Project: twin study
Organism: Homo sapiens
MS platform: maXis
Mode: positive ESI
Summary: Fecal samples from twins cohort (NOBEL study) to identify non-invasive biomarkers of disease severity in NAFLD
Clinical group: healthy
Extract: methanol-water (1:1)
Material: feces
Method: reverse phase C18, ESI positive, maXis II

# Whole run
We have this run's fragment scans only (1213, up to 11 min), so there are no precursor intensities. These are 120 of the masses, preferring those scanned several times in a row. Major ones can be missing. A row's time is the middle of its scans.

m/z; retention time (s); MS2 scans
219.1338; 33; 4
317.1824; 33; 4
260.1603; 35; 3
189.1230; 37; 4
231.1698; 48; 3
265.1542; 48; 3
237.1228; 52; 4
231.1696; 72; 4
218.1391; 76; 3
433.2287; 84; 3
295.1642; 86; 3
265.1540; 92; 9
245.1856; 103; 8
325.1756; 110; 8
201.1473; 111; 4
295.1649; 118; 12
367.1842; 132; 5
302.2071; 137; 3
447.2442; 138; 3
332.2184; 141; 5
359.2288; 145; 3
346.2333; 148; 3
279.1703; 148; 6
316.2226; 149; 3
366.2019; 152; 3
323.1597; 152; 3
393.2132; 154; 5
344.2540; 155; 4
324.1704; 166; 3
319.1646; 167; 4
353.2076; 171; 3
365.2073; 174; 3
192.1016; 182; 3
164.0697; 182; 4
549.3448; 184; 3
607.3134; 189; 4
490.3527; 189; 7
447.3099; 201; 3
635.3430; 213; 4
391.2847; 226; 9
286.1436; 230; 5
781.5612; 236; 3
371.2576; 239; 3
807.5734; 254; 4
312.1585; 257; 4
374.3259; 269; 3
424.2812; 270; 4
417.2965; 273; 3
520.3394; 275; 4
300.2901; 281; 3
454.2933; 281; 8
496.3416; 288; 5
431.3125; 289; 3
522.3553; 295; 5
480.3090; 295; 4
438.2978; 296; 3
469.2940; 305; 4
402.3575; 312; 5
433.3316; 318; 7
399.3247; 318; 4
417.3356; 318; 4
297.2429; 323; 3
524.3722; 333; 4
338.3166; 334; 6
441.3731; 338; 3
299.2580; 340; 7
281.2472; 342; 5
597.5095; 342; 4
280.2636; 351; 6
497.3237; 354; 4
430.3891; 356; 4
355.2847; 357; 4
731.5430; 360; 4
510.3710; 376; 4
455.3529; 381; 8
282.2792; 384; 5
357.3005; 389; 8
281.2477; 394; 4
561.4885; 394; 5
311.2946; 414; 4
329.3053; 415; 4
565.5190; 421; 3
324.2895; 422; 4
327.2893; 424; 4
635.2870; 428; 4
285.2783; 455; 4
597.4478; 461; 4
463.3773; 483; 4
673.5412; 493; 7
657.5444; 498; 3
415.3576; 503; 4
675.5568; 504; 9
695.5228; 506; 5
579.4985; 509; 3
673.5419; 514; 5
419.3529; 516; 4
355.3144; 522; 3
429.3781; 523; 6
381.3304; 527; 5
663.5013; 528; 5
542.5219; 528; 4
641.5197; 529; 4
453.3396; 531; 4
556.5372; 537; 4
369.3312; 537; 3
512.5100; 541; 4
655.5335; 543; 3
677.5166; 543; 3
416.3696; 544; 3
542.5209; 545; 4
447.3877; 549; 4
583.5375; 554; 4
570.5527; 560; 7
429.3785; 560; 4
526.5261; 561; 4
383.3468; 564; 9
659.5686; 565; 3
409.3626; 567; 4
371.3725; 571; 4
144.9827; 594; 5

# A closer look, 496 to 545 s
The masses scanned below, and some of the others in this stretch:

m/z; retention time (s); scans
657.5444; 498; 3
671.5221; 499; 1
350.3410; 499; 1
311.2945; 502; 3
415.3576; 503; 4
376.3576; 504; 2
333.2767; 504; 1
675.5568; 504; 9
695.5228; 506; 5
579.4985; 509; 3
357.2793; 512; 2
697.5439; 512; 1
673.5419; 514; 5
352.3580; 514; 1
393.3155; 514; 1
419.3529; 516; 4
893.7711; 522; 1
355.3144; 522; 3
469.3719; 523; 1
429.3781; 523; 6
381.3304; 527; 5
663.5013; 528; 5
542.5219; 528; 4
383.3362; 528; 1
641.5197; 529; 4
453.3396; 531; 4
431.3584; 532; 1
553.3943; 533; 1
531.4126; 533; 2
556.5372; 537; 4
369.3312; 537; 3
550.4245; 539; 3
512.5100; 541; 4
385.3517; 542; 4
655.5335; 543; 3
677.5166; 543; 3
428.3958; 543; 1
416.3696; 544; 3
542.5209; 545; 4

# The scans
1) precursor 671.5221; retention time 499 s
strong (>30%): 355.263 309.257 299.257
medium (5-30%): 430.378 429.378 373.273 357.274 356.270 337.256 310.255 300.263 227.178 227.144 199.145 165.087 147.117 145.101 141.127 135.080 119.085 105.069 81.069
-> Likely formula C42H70O6 ([M+H]+, ion C42H71O6+). Class: Steroids and steroid derivatives.
Peaks:
373.273 = C24H37O3+
356.270 = C24H36O2+•
355.263 = C24H35O2+
337.256 = C17H37O6+
309.257 = C23H33+
299.257 = C18H35O3+
227.178 = C17H23+
147.117 = C11H15+
145.101 = C11H13+
141.127 = C9H17O+
135.080 = C9H11O+
119.085 = C9H11+
105.069 = C8H9+
81.069 = C6H9+

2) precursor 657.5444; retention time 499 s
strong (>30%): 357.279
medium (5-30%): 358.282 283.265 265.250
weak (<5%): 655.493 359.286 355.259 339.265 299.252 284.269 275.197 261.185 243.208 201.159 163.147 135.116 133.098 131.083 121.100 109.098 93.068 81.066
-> Likely formula C42H72O5 ([M+H]+, ion C42H73O5+). Class: Steroids and steroid derivatives.
Peaks:
357.279 = C24H37O2+
265.250 = C18H33O+
243.208 = C18H27+
135.116 = C10H15+

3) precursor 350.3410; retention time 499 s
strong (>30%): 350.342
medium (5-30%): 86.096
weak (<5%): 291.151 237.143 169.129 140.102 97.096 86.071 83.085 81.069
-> Likely formula C23H43NO ([M+H]+, ion C23H44NO+).
Peaks:
350.342 = C23H44NO+ (precursor)
86.096 = C5H12N+
83.085 = C6H11+
81.069 = C6H9+

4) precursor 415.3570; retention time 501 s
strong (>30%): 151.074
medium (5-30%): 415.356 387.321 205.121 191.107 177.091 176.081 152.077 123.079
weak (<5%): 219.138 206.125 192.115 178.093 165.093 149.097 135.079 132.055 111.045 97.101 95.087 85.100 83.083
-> Ion formula probably C28H47O2+. This scan alone may not settle the call.
Peaks:
415.356 = C28H47O2+ (precursor)
205.121 = C13H17O2+
151.074 = C9H11O2+
135.079 = C9H11O+
Structure candidates for C28H46O2 [M+H]+, most likely first:
CC(=CCCC1(C)CCc2cc(O)c(C)c(C)c2O1)CCCC(C)CCCC(C)C: 8%
CC(=CCCC(C)CCCC1(C)CCc2cc(O)c(C)c(C)c2O1)CCCC(C)C: 7%
CC(C)=CCCC(C)CCCC(C)CCCC1(C)CCc2cc(O)c(C)c(C)c2O1: 7%
dehydro-gamma-tocopherol, Cc1c(O)cc2c(c1C)OC(C)(CCCC(C)CCCC(C)CCCC(C)C)C=C2: 7%
CC(=CCCC(C)CCCC1(C)CCc2c(C)c(O)cc(C)c2O1)CCCC(C)C: 6%
not listed: 65%

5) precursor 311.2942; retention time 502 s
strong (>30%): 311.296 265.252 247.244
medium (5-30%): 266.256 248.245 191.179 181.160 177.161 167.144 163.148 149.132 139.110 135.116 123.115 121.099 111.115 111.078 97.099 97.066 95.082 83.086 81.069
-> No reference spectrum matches. No confident formula. Neutral losses: C2H6O to 265.252. Fragments with one fitting formula: 83.086 C6H11+, 81.069 C6H9+.

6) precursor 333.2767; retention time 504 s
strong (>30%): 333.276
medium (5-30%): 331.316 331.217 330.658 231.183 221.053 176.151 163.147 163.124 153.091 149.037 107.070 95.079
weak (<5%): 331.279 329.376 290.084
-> Ion formula C20H38NaO2+; adduct and structure open. This ion alone may not settle the call.

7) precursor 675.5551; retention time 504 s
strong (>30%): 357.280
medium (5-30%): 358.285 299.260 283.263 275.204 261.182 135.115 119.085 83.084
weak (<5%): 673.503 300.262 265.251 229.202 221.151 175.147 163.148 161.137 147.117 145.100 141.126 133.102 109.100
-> Likely formula C42H74O6 ([M+H]+, ion C42H75O6+).

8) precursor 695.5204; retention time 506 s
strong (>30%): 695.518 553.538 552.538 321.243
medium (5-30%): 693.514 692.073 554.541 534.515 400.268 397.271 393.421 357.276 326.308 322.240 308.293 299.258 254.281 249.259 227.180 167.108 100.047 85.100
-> Ion formula probably C42H72NaO6+. This ion alone may not settle the call.

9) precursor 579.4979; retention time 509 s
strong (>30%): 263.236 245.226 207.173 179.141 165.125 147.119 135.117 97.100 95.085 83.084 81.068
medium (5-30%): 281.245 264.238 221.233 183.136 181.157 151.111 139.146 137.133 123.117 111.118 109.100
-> Ion formula probably C36H67O5+.
Peaks:
281.245 = C18H33O2+
263.236 = C18H31O+
245.226 = C18H29+
207.173 = C14H23O+
181.157 = C12H21O+
179.141 = C12H19O+
151.111 = C10H15O+
135.117 = C10H15+
123.117 = C9H15+
109.100 = C8H13+
97.100 = C7H13+
95.085 = C7H11+
Structure candidates for C36H66O5 [M+H]+, most likely first:
CCCCCCC(O)CC=CCCCCCCCC(=O)OC(CC=CCCCCCCCC(=O)O)CCCCCC: 16%
CCCCCCC(O)CC=CCCCCCCCC(=O)OC(=O)CCCCCCCC=CCC(O)CCCCCC: 7%
CCCCCCC(CC=CCCCCCCCC(=O)O)OC(CC=CCCCCCCCC(=O)O)CCCCCC: 5%
10-[(Z)-10-hydroxyoctadec-12-enoyl]oxyoctadec-12-enoic acid, CCCCCC=CCC(O)CCCCCCCCC(=O)OC(CC=CCCCCC)CCCCCCCCC(=O)O: 3%
not listed: 69%

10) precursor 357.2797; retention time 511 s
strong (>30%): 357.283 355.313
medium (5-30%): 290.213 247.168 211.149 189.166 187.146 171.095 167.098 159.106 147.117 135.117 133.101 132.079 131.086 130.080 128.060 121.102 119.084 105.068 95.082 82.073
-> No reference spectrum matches. No confident formula. Fragments with one fitting formula: 147.117 C11H15+, 135.117 C10H15+, 133.101 C10H13+, 119.084 C9H11+.

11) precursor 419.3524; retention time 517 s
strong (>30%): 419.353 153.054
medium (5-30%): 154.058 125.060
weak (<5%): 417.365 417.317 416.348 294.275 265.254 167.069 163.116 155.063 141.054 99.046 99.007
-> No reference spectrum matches. No confident formula. Fragments with one fitting formula: 153.054 C8H9O3+, 125.060 C7H9O2+.

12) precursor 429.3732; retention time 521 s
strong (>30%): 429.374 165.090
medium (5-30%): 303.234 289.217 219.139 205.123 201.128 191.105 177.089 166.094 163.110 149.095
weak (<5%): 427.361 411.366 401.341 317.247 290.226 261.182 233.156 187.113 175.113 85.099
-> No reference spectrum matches. Tentative formulas, best first: C29H49O2+, score 0.91. Under C29H49O2+: fragment formulas: 261.182 C17H25O2+, 177.089 C11H13O2+, 165.090 C10H13O2+, 163.110 C11H15O+, 149.095 C10H13O+.

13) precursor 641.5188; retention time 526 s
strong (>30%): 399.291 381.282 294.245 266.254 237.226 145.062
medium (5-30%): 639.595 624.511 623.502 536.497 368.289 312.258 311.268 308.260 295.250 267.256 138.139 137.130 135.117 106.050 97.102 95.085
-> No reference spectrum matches. No confident formula. Fragments with one fitting formula: 106.050 C3H8NO3+, 97.102 C7H13+, 95.085 C7H11+.

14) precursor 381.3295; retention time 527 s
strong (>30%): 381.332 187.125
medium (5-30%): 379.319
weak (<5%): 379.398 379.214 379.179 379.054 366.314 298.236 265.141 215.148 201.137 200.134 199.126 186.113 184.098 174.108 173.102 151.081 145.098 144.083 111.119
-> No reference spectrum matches. No confident formula. Fragments with one fitting formula: 173.102 C6H13N4O2+.

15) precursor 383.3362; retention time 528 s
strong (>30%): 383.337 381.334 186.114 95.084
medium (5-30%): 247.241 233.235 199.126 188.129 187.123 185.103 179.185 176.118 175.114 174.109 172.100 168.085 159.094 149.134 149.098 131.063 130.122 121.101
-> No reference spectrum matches. No confident formula. Fragments with one fitting formula: 130.122 C7H16NO+, 121.101 C9H13+, 95.084 C7H11+.

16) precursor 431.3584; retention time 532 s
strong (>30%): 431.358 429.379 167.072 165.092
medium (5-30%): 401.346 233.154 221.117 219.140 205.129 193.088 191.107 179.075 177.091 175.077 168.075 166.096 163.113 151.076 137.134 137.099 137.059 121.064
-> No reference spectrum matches. No confident formula.

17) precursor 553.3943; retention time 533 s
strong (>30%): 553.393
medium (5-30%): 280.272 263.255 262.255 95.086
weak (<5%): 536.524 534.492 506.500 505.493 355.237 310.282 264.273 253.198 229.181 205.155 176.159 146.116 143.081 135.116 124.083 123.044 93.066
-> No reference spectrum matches. No confident formula. Fragments with one fitting formula: 135.116 C10H15+, 123.044 C7H7O2+, 95.086 C7H11+.

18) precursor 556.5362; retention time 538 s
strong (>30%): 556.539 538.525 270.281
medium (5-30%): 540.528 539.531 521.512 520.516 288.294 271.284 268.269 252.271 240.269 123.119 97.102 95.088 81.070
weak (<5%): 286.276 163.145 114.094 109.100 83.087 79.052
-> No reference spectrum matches. No confident formula. Neutral losses: H2O to 538.525. Fragments with one fitting formula: 81.070 C6H9+.

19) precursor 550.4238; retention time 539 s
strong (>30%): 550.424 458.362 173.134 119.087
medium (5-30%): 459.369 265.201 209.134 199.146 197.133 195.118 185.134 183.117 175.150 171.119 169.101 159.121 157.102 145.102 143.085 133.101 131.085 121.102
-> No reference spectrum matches. No confident formula. Fragments with one fitting formula: 169.101 C13H13+, 143.085 C11H11+, 133.101 C10H13+, 131.085 C10H11+.

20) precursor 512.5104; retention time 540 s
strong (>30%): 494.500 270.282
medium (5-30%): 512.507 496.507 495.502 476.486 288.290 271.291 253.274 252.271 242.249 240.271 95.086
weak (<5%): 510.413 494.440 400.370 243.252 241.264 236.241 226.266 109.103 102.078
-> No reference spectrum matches. No confident formula. Neutral losses: H2O to 494.500. Fragments with one fitting formula: 95.086 C7H11+.

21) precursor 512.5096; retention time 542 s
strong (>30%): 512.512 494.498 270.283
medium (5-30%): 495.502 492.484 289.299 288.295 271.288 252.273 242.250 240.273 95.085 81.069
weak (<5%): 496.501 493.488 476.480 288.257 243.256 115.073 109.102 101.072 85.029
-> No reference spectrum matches. No confident formula. Neutral losses: H2O to 494.498. Fragments with one fitting formula: 95.085 C7H11+, 81.069 C6H9+.

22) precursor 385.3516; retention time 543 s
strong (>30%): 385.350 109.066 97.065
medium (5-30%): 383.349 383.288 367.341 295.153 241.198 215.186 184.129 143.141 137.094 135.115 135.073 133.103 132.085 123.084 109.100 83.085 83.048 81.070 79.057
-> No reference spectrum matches. No confident formula. Neutral losses: H2O to 367.341. Fragments with one fitting formula: 109.100 C8H13+, 97.065 C6H9O+, 83.085 C6H11+, 81.070 C6H9+.

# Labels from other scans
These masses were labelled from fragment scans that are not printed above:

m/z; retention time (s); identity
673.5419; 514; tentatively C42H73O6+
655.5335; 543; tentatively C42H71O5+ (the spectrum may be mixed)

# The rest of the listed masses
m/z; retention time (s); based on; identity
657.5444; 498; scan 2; probably C42H72O5 [M+H]+
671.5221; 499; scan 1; probably C42H70O6 [M+H]+
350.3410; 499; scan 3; probably C23H43NO [M+H]+
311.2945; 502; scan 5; unknown
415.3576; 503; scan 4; tentatively C28H47O2+
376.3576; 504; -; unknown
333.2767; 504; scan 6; probably C20H38NaO2+
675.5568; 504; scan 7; probably C42H74O6 [M+H]+
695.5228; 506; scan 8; tentatively C42H72NaO6+
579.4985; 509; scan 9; tentatively C36H67O5+
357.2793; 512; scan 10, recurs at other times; unknown (perhaps background, or a peak's tail)
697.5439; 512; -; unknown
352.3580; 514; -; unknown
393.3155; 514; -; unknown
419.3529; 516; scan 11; unknown
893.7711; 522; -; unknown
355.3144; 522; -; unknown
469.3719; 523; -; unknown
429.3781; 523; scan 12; unknown
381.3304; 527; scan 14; unknown
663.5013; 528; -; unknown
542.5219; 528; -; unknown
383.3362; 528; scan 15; unknown
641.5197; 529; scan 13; unknown
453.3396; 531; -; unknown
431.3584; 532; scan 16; unknown
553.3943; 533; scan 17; unknown
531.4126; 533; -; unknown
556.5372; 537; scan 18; unknown
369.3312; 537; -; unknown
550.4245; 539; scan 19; unknown
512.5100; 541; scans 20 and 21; unknown
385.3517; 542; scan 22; unknown
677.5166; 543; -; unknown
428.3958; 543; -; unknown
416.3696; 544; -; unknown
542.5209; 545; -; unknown